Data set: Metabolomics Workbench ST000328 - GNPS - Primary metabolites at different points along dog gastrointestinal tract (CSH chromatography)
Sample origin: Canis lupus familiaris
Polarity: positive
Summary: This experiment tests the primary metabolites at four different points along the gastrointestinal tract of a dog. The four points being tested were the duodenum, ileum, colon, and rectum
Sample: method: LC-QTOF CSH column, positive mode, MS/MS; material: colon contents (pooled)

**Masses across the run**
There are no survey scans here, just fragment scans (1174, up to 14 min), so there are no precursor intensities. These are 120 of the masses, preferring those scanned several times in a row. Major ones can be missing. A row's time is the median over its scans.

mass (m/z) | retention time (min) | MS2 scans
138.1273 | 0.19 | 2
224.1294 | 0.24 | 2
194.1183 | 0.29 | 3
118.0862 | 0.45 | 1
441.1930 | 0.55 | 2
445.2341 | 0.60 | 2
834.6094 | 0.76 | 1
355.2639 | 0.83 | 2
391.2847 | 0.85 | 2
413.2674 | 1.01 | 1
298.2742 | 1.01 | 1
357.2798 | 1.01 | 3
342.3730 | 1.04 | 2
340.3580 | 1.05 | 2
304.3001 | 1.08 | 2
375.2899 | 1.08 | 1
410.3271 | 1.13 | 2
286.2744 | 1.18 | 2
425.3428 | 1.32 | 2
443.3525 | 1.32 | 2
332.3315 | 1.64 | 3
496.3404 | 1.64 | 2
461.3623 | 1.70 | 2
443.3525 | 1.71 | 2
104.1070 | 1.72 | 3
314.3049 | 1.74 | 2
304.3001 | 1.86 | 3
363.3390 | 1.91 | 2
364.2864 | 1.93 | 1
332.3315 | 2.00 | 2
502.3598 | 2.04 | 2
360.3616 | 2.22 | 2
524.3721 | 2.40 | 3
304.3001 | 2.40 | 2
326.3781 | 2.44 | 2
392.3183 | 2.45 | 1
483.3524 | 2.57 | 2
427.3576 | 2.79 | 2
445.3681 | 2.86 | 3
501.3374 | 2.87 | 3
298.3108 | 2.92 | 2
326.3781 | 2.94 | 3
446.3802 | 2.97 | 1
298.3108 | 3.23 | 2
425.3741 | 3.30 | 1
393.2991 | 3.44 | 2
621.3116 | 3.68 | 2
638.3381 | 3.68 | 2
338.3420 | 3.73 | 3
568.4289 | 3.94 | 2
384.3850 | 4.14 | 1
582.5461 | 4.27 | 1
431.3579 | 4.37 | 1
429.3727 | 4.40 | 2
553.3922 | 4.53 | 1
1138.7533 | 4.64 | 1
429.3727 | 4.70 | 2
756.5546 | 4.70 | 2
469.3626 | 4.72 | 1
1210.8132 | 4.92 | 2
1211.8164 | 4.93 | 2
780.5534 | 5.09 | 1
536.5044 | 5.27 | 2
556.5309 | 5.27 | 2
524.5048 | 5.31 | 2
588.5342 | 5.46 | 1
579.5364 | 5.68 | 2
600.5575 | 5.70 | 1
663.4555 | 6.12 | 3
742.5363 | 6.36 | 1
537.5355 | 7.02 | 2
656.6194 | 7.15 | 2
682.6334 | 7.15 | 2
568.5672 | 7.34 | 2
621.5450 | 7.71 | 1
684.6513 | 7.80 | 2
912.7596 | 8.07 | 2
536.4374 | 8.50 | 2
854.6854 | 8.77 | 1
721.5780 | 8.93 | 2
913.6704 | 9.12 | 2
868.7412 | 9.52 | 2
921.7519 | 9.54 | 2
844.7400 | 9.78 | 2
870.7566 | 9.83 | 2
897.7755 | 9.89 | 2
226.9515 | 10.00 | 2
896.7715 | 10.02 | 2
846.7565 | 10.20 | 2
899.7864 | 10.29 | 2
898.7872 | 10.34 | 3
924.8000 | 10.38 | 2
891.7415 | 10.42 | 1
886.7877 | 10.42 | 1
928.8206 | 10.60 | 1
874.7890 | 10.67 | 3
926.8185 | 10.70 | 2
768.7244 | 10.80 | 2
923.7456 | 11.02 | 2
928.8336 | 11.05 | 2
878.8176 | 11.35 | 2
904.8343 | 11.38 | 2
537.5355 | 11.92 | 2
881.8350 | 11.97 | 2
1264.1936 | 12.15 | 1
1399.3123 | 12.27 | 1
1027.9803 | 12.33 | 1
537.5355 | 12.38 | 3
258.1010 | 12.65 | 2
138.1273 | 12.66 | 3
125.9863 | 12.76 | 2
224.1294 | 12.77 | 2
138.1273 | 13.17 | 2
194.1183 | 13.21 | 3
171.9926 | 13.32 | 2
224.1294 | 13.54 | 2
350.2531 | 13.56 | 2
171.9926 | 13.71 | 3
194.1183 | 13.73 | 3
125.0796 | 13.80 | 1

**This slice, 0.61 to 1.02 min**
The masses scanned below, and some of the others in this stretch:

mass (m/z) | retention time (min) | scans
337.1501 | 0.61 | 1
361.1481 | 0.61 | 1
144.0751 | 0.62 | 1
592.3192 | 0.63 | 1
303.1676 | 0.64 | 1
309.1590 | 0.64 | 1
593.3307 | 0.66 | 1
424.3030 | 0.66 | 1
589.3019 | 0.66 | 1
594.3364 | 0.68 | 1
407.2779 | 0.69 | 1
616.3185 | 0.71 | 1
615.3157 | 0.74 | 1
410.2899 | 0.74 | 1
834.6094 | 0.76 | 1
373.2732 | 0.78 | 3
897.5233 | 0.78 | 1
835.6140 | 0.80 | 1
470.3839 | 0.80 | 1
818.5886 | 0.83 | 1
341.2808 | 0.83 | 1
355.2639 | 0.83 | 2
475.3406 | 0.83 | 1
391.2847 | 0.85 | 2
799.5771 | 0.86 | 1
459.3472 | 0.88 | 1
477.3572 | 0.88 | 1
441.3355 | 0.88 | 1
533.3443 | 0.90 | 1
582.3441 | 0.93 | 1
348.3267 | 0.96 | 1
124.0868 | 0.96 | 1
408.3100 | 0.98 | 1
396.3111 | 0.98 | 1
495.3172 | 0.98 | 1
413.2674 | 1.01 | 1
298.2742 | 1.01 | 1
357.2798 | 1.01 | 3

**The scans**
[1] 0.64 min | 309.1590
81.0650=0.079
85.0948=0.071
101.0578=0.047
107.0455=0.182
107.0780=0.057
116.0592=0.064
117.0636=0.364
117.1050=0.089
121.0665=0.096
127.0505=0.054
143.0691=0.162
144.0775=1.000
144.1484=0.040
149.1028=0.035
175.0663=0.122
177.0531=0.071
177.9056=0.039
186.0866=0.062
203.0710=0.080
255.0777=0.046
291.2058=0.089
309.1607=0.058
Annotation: Likely formula C19H20N2O2 ([M+H]+, ion C19H21N2O2+). Some main peaks are unassigned, so the spectrum may be mixed.

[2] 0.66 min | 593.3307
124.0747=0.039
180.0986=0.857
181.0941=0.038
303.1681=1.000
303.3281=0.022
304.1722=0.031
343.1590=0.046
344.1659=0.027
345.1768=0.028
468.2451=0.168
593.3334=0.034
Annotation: Best ion formula, uncertain: C33H45N4O6+. This ion alone may not settle the call.

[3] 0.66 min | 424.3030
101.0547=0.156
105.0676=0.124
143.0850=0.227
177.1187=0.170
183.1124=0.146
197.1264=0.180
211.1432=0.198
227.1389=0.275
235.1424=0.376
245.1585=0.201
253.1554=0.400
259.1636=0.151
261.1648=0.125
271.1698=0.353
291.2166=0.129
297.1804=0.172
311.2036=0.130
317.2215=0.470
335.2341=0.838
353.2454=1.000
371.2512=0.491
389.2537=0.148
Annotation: The ion is C24H42NO5+.

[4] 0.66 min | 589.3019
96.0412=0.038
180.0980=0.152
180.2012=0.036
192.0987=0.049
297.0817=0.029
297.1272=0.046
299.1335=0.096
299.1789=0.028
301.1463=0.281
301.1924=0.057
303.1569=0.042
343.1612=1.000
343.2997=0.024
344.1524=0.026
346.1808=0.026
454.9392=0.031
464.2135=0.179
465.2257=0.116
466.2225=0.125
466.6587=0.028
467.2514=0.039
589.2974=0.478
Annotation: Best ion formula, uncertain: C33H41N4O6+.
Structure candidates for C33H40N4O6 [M+H]+, most likely first:
C=CC1=C(C)C(CC2=NC(=Cc3[nH]c(CC4NC(=O)C(C)=C4CC)c(C)c3CCC(=O)O)C(CCC(=O)O)=C2C)NC1=O 0.45
C=CC1=C(C)C(=O)NC1CC1=NC(=Cc2[nH]c(CC3NC(=O)C(CC)=C3C)c(C)c2CCC(=O)O)C(CCC(=O)O)=C1C 0.06
something else 0.49

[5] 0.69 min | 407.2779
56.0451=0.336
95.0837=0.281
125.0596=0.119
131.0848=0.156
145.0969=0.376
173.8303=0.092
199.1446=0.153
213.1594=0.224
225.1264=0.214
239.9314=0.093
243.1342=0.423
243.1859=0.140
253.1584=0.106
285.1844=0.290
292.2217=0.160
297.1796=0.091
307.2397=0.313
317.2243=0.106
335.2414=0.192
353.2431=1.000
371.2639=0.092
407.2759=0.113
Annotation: Mass differences fit 3 H2O to 353.2431. Best ion formula, uncertain: C24H39O5+.

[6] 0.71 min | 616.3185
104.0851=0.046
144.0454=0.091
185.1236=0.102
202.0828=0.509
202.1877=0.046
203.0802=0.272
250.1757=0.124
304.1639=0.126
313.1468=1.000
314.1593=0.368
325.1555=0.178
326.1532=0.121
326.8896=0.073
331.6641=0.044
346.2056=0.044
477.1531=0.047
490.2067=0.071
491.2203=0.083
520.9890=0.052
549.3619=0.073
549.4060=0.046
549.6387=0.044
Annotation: Tentatively Urobilinogen, CCC1=C(C)C(Cc2[nH]c(Cc3[nH]c(CC4NC(=O)C(C)=C4CC)c(C)c3CCC(=O)O)c(CCC(=O)O)c2C)NC1=O (C33H44N4O6, [M+Na]+). Likely class: Tetrapyrroles and derivatives. The selected precursor is its M+1 isotope peak.

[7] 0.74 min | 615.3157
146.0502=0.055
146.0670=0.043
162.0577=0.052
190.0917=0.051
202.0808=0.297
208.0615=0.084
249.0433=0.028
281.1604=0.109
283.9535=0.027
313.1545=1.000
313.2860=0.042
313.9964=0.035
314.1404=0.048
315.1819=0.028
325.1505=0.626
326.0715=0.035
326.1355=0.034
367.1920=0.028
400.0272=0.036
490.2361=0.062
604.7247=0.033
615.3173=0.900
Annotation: Tentatively Urobilinogen, CCC1=C(C)C(Cc2[nH]c(Cc3[nH]c(CC4NC(=O)C(C)=C4CC)c(C)c3CCC(=O)O)c(CCC(=O)O)c2C)NC1=O (C33H44N4O6, [M+Na]+).
Structure candidates for C33H44N4O6 [M+Na]+, most likely first:
Urobilinogen, CCC1=C(C)C(Cc2[nH]c(Cc3[nH]c(CC4NC(=O)C(C)=C4CC)c(C)c3CCC(=O)O)c(CCC(=O)O)c2C)NC1=O 0.70
CCC1=C(C)C(Cc2[nH]c(Cc3[nH]c(CC4NC(=O)C(CC)=C4C)c(C)c3CCC(=O)O)c(CCC(=O)O)c2C)NC1=O 0.08
something else 0.22

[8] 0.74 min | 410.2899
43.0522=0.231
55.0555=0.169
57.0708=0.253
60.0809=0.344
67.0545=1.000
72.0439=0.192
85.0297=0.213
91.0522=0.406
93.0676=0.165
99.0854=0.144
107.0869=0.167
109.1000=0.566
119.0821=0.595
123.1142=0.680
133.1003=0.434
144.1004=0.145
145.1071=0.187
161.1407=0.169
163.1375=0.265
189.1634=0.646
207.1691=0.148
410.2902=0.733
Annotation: Best ion formula, uncertain: C23H40NO5+.

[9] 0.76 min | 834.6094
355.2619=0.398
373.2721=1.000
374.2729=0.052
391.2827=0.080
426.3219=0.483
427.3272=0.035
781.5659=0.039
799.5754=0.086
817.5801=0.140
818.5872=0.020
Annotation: The ion is C48H84NO10+.

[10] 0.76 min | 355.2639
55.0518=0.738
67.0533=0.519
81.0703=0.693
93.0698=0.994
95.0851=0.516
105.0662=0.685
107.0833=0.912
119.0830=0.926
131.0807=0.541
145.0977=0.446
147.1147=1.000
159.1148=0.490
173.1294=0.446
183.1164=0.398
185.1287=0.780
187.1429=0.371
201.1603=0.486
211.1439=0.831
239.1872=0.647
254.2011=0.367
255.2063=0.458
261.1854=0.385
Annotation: Fragments with one fitting formula: 131.0807 C5H11N2O2+, 95.0851 C7H11+, 93.0698 C7H9+, 81.0703 C6H9+, 67.0533 C5H7+.

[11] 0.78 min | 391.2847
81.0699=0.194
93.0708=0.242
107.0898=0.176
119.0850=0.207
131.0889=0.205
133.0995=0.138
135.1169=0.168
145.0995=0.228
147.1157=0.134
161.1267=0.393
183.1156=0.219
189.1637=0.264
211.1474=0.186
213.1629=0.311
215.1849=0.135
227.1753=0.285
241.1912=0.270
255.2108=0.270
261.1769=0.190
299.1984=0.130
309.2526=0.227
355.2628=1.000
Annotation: Mass differences fit 2 H2O to 355.2628. The ion is C24H39O4+.

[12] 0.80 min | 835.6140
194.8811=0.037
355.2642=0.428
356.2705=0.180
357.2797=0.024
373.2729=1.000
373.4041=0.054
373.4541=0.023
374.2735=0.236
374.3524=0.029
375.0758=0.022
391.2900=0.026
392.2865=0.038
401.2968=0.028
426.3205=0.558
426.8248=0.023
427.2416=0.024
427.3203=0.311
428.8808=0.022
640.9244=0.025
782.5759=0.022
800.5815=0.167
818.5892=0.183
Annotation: Best ion formula, uncertain: C48H84NO10+. The selected precursor is its M+1 isotope peak.

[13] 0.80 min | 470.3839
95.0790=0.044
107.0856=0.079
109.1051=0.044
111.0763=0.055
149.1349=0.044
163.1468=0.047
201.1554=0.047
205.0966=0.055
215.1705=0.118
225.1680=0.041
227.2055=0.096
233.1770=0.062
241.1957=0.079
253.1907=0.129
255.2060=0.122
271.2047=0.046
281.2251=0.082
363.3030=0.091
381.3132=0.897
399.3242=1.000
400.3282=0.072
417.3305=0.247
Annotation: Tentatively 5beta-Bufol, CC(CCCC(C)(O)CO)C1CCC2C3C(O)CC4CC(O)CCC4(C)C3CC(O)C12C or a related isomer (C27H48O5, [M+NH4]+). Likely class: Steroids and steroid derivatives.
Structure candidates for C27H48O5 [M+NH4]+, most likely first:
5beta-Bufol, CC(CCCC(C)(O)CO)C1CCC2C3C(O)CC4CC(O)CCC4(C)C3CC(O)C12C 0.14
5b-Cholestane-3a,7a,12a,23R,25-pentol, CC(CC(O)CC(C)(C)O)C1CCC2C3C(O)CC4CC(O)CCC4(C)C3CC(O)C12C 0.14
CC(CO)CC(O)CC(C)C1CCC2C3C(O)CC4CC(O)CCC4(C)C3CC(O)C12C 0.06
something else 0.66

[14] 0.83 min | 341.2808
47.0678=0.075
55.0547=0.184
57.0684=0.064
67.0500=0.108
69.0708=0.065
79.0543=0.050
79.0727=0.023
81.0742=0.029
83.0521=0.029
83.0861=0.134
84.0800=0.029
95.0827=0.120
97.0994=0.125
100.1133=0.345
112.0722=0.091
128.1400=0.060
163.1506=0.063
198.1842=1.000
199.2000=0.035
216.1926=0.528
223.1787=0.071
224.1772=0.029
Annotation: Fragments with one fitting formula: 83.0861 C6H11+, 69.0708 C5H9+, 55.0547 C4H7+.

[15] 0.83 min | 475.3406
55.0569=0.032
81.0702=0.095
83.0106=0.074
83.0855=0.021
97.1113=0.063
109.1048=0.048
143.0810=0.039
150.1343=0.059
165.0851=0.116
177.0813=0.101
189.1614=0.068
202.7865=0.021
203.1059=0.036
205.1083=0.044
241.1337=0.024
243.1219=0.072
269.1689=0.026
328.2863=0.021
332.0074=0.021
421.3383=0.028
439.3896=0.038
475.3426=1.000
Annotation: Appears at about the same time as scan 13, and together they fit one molecule, C27H48O5, as [M+NH4]+ there and [M+Na]+ here. Going by this scan only: Fragments with one fitting formula: 143.0810 C6H11N2O2+, 83.0855 C6H11+, 81.0702 C6H9+.

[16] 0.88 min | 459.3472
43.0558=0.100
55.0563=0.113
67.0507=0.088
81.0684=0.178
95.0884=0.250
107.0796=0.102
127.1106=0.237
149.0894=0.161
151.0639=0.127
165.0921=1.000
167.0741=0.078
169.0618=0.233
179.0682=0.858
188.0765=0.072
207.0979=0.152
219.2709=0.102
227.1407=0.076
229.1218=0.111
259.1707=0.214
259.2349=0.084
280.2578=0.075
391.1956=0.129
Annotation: Best ion formula, uncertain: C29H47O4+. This ion alone may not settle the call.

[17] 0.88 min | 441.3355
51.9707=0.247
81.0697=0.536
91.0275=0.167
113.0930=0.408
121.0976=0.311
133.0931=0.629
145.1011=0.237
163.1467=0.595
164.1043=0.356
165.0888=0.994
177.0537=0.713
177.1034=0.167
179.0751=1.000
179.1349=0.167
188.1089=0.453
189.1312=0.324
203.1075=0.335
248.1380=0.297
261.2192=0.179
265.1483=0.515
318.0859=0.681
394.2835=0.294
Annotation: Likely formula C29H44O3 ([M+H]+, ion C29H45O3+). Some main peaks are unassigned, so the spectrum may be mixed.

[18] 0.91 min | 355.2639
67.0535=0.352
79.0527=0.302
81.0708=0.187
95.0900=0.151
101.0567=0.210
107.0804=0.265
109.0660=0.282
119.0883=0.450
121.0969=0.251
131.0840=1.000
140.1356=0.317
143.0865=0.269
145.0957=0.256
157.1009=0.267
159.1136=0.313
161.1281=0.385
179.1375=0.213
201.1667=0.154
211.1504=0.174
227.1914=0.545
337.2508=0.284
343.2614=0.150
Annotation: Mass differences fit H2O to 337.2508. Best ion formula, uncertain: C24H35O2+. This scan alone may not settle the call. Some main peaks are unassigned, so the spectrum may be mixed.

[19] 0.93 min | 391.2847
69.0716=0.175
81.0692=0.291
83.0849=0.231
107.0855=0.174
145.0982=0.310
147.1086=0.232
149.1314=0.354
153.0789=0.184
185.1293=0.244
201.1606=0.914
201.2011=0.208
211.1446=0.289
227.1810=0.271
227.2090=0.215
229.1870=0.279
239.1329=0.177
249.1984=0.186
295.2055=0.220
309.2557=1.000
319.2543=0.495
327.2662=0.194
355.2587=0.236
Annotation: Mass differences fit CH2O2 + H2O to 327.2662. The ion is C24H39O4+. Some main peaks are unassigned, so the spectrum may be mixed.

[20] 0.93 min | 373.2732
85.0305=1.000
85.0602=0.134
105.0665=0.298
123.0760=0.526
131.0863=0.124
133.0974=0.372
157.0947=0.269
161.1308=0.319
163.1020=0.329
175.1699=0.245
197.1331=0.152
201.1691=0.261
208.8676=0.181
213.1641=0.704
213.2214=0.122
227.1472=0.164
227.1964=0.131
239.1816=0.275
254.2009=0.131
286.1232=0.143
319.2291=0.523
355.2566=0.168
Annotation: Best ion formula, uncertain: C24H37O3+. Some main peaks are unassigned, so the spectrum may be mixed.

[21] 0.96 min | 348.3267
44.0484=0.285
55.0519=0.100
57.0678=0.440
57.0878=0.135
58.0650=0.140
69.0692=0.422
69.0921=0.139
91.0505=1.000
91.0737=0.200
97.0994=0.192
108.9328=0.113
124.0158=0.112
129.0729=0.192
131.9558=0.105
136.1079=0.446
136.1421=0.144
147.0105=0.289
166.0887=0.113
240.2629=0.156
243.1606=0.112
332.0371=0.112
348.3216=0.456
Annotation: Best ion formula, uncertain: C23H42NO+. Some main peaks are unassigned, so the spectrum may be mixed.

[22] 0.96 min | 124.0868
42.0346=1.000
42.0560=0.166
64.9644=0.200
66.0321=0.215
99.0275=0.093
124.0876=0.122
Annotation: Likely formula C6H9N3 ([M+H]+, ion C6H10N3+).
Structure candidates for C6H9N3 [M+H]+, most likely first:
2-amino-4,6-dimethylpyrimidine, Cc1cc(C)nc(N)n1 0.33
2,5-dimethylpyrimidin-4-amine, Cc1ncc(C)c(N)n1 0.09
something else 0.58

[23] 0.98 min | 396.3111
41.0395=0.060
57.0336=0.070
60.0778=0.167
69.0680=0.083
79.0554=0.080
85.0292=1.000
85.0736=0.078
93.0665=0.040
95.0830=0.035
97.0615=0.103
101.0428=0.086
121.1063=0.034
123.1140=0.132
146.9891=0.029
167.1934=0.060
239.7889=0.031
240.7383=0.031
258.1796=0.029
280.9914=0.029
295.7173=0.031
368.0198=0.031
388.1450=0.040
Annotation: The ion is C23H42NO4+.

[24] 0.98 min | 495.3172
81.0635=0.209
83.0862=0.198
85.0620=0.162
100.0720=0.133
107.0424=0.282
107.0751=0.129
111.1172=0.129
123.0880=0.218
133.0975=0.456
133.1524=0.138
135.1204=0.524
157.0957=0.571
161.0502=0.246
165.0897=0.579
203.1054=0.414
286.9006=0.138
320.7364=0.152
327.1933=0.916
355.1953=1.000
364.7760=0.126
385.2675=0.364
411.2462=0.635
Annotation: Fragments with one fitting formula: 111.1172 C8H15+, 83.0862 C6H11+.

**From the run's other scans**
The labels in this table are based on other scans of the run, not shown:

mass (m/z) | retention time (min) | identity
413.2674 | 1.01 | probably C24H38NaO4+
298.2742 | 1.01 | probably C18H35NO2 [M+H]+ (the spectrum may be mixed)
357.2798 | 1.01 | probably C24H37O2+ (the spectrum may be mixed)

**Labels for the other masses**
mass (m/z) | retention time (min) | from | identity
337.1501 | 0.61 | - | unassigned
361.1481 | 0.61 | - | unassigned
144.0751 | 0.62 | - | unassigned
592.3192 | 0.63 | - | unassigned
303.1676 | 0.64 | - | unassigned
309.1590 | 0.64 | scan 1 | probably C19H20N2O2 [M+H]+ (the spectrum may be mixed)
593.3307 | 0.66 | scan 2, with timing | probably [M+H]+ of the molecule that gives 615.3157 (tentatively Urobilinogen)
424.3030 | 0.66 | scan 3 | probably C24H42NO5+
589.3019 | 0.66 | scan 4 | tentatively C33H41N4O6+
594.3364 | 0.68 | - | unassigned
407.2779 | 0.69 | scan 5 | tentatively C24H39O5+
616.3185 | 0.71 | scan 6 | perhaps an isotope peak of C33H44N4NaO6+
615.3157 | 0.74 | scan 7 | tentatively Urobilinogen, C33H44N4O6 [M+Na]+
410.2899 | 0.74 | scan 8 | tentatively C23H40NO5+
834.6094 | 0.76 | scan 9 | C48H84NO10+
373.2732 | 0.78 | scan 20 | tentatively C24H37O3+ (the spectrum may be mixed)
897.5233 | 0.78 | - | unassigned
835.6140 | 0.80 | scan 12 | perhaps an isotope peak of C48H84NO10+
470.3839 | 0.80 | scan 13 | tentatively 5beta-Bufol or an isomer, C27H48O5 [M+NH4]+
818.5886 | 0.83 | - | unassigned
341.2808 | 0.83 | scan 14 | unassigned
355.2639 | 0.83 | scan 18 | tentatively C24H35O2+ (the spectrum may be mixed)
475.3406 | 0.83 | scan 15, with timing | probably [M+Na]+ of the molecule that gives 470.3839 (tentatively 5beta-Bufol or an isomer)
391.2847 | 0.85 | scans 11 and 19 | probably C24H39O4+
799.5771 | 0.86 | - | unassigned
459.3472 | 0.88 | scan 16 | tentatively C29H47O4+
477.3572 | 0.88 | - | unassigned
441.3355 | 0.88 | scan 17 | probably C29H44O3 [M+H]+ (the spectrum may be mixed)
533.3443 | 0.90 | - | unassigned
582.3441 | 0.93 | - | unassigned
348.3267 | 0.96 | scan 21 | tentatively C23H42NO+ (the spectrum may be mixed)
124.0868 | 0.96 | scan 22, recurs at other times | probably C6H9N3 [M+H]+ (perhaps background, or a peak's tail)
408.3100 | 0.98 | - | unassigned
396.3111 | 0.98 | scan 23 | C23H42NO4+
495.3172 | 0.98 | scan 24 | unassigned

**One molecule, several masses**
- At 0.74 min, 2 masses probably come from one molecule, tentatively Urobilinogen (C33H44N4O6): 615.3157 [M+Na]+ and 593.3307 [M+H]+.
- At 0.80 min, 2 masses probably come from one molecule, tentatively 5beta-Bufol or an isomer (C27H48O5): 470.3839 [M+NH4]+ and 475.3406 [M+Na]+.